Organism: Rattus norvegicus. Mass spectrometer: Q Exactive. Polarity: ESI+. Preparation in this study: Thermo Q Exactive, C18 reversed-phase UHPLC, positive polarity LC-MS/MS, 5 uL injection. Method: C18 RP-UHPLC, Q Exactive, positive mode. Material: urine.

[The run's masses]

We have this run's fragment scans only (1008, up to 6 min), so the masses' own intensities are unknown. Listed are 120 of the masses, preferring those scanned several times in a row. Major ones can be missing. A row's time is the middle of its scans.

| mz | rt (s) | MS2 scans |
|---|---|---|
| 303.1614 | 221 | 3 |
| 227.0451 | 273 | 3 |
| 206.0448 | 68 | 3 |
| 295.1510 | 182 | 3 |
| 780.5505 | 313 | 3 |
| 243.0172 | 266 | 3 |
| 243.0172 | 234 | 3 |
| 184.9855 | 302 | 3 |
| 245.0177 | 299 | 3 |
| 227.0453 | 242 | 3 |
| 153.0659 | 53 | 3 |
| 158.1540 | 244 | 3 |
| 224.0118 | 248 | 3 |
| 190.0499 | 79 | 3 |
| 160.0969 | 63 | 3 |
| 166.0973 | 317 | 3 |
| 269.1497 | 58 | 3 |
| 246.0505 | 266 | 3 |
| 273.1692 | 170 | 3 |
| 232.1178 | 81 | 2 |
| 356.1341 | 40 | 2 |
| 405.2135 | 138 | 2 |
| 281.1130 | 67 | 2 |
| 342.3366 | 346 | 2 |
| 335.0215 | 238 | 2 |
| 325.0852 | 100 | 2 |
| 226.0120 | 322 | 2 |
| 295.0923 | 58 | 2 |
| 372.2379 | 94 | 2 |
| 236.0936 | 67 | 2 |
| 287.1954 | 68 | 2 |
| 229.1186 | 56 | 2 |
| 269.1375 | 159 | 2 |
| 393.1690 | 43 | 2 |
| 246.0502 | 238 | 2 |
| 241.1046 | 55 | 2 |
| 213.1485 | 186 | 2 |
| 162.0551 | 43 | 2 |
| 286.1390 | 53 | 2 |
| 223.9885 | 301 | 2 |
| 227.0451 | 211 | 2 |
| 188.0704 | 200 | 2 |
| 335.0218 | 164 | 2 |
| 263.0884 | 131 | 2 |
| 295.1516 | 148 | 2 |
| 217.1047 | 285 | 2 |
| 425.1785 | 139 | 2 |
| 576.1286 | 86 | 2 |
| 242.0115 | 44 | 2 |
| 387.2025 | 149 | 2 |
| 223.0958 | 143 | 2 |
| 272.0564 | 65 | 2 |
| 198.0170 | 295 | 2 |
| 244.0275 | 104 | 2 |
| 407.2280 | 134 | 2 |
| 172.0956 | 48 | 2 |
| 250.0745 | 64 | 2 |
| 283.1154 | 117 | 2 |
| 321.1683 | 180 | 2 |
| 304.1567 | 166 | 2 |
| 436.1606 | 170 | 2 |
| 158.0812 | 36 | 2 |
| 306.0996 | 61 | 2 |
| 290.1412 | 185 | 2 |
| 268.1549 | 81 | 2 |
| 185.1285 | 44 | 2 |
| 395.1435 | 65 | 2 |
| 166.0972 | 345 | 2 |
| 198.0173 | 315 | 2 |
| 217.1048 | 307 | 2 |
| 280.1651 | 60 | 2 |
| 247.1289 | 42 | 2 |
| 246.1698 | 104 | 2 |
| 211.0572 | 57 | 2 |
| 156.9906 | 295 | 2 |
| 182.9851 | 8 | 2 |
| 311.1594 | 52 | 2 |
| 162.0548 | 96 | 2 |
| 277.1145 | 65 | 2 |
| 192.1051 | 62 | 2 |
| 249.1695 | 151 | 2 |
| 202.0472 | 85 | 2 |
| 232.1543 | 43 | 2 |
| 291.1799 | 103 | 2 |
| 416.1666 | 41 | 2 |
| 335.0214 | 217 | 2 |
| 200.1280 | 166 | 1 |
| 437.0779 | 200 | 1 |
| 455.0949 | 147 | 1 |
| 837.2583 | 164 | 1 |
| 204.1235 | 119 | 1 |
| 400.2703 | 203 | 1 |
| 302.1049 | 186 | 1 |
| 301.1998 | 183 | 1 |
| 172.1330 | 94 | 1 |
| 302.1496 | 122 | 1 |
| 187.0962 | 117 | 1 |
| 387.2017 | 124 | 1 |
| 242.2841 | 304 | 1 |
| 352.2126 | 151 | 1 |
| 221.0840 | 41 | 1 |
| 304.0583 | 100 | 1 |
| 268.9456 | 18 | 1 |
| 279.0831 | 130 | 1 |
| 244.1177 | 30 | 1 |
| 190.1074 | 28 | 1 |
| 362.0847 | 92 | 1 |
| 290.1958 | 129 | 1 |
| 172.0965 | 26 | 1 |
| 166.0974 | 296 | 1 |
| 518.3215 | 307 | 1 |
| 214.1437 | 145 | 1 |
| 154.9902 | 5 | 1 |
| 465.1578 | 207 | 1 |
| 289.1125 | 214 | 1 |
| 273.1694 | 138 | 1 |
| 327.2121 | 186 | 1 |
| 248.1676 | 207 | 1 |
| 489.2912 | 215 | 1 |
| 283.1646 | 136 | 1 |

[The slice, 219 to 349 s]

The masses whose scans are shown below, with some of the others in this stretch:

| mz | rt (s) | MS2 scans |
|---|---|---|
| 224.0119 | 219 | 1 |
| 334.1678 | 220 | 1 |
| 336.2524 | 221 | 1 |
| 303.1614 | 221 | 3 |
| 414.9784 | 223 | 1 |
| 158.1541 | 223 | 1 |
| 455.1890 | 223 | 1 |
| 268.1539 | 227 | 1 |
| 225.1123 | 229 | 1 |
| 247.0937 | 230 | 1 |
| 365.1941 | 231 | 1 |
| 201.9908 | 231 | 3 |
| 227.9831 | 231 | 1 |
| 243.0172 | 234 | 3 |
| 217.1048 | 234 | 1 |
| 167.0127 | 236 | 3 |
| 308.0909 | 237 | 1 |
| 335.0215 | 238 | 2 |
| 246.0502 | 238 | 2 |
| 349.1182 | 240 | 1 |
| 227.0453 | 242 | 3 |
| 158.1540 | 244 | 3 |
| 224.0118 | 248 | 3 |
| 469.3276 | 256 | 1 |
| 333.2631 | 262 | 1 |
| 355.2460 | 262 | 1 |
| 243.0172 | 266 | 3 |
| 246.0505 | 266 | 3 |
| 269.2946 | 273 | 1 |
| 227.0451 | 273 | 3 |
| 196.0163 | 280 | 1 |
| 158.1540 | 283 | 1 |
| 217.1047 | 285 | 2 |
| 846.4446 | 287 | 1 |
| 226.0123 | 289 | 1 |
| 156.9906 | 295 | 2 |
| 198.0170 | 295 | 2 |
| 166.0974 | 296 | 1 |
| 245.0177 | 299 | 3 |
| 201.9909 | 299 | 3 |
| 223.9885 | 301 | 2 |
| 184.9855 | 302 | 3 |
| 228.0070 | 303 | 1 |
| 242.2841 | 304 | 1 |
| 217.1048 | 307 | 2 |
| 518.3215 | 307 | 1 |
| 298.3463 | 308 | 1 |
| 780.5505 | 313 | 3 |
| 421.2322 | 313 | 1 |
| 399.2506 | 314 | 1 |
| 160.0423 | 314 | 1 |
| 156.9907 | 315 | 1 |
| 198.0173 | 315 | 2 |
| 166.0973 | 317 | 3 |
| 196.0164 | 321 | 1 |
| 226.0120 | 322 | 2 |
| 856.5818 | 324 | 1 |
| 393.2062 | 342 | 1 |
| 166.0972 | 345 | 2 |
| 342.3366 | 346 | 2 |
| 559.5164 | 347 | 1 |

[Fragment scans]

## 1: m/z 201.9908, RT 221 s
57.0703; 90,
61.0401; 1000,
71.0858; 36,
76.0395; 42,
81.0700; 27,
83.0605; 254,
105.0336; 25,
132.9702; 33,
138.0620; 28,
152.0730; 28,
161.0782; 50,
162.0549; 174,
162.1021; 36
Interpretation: No formula scored well. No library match.

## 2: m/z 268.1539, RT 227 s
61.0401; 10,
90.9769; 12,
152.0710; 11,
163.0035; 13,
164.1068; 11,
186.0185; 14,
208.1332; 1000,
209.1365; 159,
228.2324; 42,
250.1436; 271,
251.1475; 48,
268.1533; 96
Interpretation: Best ion formula, uncertain: C14H22NO4+.
Peak assignments:
  268.1533: precursor
  250.1436: C14H20NO3+
  208.1332: C12H18NO2+

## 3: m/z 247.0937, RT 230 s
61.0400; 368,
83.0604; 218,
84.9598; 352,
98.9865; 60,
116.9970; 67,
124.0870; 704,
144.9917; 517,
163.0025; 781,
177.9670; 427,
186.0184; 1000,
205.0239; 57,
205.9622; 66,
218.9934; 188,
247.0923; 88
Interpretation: The ion is C12H16NaO4+. This ion alone may not settle the call. Some main peaks are unassigned, so the spectrum may be mixed.

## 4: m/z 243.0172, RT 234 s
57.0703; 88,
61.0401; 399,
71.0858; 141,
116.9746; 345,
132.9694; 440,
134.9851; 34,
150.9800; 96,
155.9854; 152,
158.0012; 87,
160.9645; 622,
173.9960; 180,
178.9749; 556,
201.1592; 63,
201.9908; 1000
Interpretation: Reads as inorganic or metal-containing ion.

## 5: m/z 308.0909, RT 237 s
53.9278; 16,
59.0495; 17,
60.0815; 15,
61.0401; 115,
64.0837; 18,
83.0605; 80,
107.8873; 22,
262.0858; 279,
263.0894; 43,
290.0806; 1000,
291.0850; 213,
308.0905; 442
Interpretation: Precursor loses H2O to 290.0806, CH2O2 to 262.0858. Candidate ion formulas, none certain: C10H18N3O6S+ 0.64; C13H15ClN5O2+ 0.35. If right, neutral C10H17N3O6S, [M+H]+. Assuming C10H18N3O6S+: fragment formulas: 290.0806 C10H16N3O5S+, 262.0858 C9H16N3O4S+, 83.0605 C4H7N2+. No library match.

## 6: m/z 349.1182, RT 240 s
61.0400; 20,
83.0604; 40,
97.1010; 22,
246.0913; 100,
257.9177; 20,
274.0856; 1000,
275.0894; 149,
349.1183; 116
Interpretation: Best ion formula, uncertain: C20H17N2O4+.
Structure candidates for C20H16N2O4 [M+H]+, most likely first:
  O=C(O)CNCCn1c2c(c3ccccc3c1=O)C(=O)c1ccccc1-2 (in silico) 0.07
  O=C(O)CNC(=O)c1ccc(N=Cc2c(O)ccc3ccccc23)cc1 0.07
  something else 0.86
Peak assignments:
  349.1183: precursor
  274.0856: C18H12NO2+
  246.0913: C17H12NO+

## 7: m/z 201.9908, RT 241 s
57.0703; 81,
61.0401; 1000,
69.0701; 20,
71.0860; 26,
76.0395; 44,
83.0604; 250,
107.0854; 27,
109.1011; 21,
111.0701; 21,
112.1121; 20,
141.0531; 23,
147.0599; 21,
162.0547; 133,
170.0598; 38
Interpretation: Reads as inorganic or metal-containing ion. A better scan would help confirm this.

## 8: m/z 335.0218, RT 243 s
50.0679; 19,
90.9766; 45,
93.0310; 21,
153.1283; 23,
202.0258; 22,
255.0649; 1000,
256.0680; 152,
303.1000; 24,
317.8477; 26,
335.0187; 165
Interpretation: Likely formula C15H10O7S ([M+H]+, ion C15H11O7S+).
Peak assignments:
  335.0187: precursor
  255.0649: C15H11O4+

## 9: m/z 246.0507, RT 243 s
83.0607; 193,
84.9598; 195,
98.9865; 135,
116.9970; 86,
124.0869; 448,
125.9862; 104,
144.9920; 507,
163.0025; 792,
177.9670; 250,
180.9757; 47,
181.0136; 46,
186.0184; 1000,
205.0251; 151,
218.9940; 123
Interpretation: Fragments with one fitting formula: 83.0607 C4H7N2+. No formula scored well. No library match.

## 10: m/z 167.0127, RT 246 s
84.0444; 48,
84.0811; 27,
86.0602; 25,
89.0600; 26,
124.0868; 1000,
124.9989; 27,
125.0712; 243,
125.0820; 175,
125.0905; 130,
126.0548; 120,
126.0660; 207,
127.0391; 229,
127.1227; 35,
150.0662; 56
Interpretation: Likely iron adduct ion: FeC5H12ONa+. A better scan would help confirm this.

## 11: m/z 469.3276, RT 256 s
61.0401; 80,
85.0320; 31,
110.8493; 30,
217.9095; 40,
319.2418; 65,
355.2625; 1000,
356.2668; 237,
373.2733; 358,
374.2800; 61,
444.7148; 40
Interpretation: Likely formula C25H41NO6 ([M+NH4]+, ion C25H45N2O6+). A better scan would help confirm this.
Structure candidates for C25H41NO6 [M+NH4]+, most likely first:
  CC(CCC(=O)O)C1CCC2C3C(O)CC4CC(OC(N)=O)CCC4(C)C3CC(O)C12C (in silico) 0.16
  something else 0.84
Peak assignments:
  373.2733: C24H37O3+
  355.2625: C24H35O2+
  319.2418: C24H31+

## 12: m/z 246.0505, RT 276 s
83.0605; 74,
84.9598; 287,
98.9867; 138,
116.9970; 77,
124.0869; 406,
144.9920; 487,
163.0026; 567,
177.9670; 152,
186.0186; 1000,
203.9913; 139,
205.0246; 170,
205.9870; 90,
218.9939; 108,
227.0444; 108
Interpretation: Fragments with one fitting formula: 83.0605 C4H7N2+. No formula scored well. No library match.

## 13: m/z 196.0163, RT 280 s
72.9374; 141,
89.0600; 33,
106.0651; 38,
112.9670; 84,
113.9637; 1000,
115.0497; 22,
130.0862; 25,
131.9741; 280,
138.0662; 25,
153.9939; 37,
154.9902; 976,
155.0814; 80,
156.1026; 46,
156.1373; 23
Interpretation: Reads as inorganic or metal-containing ion.

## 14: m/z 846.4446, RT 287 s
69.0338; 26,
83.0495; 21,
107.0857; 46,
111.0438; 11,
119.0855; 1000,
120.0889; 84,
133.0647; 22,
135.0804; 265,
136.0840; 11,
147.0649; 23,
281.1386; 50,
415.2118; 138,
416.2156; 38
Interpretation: Fragments with one fitting formula: 135.0804 C9H11O+, 119.0855 C9H11+. No formula scored well. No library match.

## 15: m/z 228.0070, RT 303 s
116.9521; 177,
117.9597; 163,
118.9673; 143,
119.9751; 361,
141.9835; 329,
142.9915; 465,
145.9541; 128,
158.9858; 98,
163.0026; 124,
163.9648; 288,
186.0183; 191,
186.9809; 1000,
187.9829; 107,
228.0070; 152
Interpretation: Reads as inorganic or metal-containing ion.

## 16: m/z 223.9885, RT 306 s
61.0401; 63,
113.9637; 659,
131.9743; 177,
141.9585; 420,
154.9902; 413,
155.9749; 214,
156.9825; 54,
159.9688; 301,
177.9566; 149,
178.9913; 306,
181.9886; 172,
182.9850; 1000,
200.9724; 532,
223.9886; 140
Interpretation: Reads as inorganic or metal-containing ion.

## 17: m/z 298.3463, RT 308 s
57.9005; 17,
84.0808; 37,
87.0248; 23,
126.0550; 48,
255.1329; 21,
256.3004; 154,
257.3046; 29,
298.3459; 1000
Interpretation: The ion is C20H44N+.

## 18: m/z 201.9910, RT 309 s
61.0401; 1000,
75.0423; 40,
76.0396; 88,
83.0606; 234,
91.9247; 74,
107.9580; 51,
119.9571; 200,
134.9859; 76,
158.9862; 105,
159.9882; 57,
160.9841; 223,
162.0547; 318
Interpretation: Precursor loses HNCO to 158.9862. No formula scored well. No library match.

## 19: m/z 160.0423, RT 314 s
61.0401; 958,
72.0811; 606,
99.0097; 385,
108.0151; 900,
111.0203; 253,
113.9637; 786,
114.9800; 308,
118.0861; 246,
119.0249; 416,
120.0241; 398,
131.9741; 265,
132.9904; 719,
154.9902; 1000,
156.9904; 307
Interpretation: Fragments with one fitting formula: 72.0811 C4H10N+. No formula scored well. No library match.

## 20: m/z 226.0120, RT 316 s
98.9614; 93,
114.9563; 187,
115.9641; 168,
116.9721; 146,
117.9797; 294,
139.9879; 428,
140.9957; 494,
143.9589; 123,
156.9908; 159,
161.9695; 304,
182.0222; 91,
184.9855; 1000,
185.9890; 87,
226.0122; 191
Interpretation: Reads as inorganic or metal-containing ion.

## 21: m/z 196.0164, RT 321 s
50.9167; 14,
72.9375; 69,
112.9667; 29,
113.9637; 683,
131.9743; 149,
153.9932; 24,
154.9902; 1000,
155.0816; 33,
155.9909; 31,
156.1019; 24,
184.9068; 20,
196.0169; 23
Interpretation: Reads as inorganic or metal-containing ion.

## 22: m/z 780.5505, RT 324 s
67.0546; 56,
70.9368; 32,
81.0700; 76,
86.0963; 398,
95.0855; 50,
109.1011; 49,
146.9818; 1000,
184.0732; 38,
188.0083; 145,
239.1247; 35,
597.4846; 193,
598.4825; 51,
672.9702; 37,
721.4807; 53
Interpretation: Likely formula C42H80NO8P ([M+Na]+, ion C42H80NNaO8P+). Class: Glycerophospholipids.
Peak assignments:
  721.4807: C39H71NaO8P+
  188.0083: C4H8NNaO4P+
  146.9818: C2H5NaO4P+
  109.1011: C8H13+
  95.0855: C7H11+
  86.0963: C5H12N+
  81.0700: C6H9+
  67.0546: C5H7+

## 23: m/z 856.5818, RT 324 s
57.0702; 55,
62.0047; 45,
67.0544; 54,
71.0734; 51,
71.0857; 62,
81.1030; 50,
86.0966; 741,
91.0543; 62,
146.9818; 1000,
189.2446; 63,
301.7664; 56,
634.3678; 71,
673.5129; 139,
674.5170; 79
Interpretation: Probably PC 40:6, C48H84NO8P, as [M+Na]+.
Peak assignments:
  146.9818: C2H5NaO4P+
  91.0543: C7H7+
  86.0966: C5H12N+
  71.0857: C5H11+
  67.0544: C5H7+
  57.0702: C4H9+

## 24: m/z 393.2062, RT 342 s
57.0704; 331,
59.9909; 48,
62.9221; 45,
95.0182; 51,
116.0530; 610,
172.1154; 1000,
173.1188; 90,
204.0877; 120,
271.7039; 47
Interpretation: Likely formula C18H36N2OS3 ([M+H]+, ion C18H37N2OS3+).
Structure candidates for C18H36N2OS3 [M+H]+, most likely first:
  CCCCN(CCCC)C(=O)SSC(=S)N(CCCC)CCCC (in silico) 0.16
  CCCCN(CCCC)C(=S)S(=O)C(=S)N(CCCC)CCCC (in silico) 0.03
  something else 0.81
Peak assignments:
  204.0877: C9H18NS2+
  172.1154: C9H18NS+
  116.0530: C5H10NS+
  59.9909: CH2NS+
  57.0704: C4H9+

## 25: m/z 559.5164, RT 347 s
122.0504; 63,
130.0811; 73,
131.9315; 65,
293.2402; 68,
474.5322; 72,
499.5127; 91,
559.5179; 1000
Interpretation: Best ion formula, uncertain: C34H68N2NaO2+. This ion alone may not settle the call.

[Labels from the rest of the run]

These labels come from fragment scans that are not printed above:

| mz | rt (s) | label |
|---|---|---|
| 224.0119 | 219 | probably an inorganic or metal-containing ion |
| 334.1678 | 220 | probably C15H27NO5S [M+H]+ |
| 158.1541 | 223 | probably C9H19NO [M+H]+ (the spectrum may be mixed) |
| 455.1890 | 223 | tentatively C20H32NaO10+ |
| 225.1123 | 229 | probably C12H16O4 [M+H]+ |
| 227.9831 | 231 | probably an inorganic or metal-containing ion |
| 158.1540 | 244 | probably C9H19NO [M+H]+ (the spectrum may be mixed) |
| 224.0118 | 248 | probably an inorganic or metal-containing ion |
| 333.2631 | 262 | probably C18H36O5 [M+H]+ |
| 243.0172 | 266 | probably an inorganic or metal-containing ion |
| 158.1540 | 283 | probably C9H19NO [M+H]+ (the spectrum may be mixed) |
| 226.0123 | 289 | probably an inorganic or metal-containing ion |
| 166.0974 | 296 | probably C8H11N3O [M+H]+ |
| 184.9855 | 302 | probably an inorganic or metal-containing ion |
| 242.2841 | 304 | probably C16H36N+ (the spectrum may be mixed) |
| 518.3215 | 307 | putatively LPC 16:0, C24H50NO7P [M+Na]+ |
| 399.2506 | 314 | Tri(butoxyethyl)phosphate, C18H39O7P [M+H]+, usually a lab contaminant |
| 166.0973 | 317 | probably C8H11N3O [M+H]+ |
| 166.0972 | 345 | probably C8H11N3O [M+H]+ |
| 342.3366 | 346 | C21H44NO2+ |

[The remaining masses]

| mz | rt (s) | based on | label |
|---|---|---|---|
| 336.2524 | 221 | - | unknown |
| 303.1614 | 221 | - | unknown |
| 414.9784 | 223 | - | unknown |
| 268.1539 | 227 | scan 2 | tentatively C14H22NO4+ |
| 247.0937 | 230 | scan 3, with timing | probably [M+Na]+ of the molecule that gives 225.1123 (C12H16O4) |
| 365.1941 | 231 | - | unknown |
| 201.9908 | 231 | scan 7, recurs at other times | probably an inorganic or metal-containing ion (perhaps background, or a peak's tail) |
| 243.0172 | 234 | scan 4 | probably an inorganic or metal-containing ion |
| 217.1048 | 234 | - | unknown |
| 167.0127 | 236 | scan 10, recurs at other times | probably an iron adduct ion (perhaps background, or a peak's tail) |
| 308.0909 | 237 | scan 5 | unknown |
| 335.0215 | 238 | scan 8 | probably C15H10O7S [M+H]+ |
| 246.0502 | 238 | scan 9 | unknown |
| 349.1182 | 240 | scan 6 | tentatively C20H17N2O4+ |
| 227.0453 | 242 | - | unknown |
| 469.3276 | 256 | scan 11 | probably C25H41NO6 [M+NH4]+ |
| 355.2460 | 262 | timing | probably [M+Na]+ of the molecule that gives 333.2631 (C18H36O5) |
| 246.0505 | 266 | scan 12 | unknown |
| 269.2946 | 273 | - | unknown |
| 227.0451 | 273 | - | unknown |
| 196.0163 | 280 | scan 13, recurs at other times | probably an inorganic or metal-containing ion (perhaps background, or a peak's tail) |
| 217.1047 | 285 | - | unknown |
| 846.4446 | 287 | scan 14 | unknown |
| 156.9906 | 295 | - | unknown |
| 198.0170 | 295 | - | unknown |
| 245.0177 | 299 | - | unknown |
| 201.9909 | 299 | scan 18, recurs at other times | unknown (perhaps background, or a peak's tail) |
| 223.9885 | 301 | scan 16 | probably an inorganic or metal-containing ion |
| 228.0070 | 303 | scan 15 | probably an inorganic or metal-containing ion |
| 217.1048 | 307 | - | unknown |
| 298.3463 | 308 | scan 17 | probably C20H44N+ |
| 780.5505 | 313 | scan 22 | probably C42H80NO8P [M+Na]+ |
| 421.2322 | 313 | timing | probably [M+Na]+ of the molecule that gives 399.2506 (Tri(butoxyethyl)phosphate), usually a lab contaminant |
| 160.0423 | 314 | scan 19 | unknown |
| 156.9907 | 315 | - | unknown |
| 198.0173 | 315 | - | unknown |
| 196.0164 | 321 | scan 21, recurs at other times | probably an inorganic or metal-containing ion (perhaps background, or a peak's tail) |
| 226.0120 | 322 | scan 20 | probably an inorganic or metal-containing ion |
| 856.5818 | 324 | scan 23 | likely PC 40:6, C48H84NO8P [M+Na]+ |
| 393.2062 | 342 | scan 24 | probably C18H36N2OS3 [M+H]+ |
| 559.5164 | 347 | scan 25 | tentatively C34H68N2NaO2+ |

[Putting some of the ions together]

- At 229 s, 2 masses probably come from one molecule, C12H16O4: 225.1123 [M+H]+ and 247.0937 [M+Na]+.
- At 262 s, 2 masses probably come from one molecule, C18H36O5: 333.2631 [M+H]+ and 355.2460 [M+Na]+.
- At 314 s, 2 masses probably come from one molecule, Tri(butoxyethyl)phosphate (C18H39O7P), usually a lab contaminant: 399.2506 [M+H]+ and 421.2322 [M+Na]+.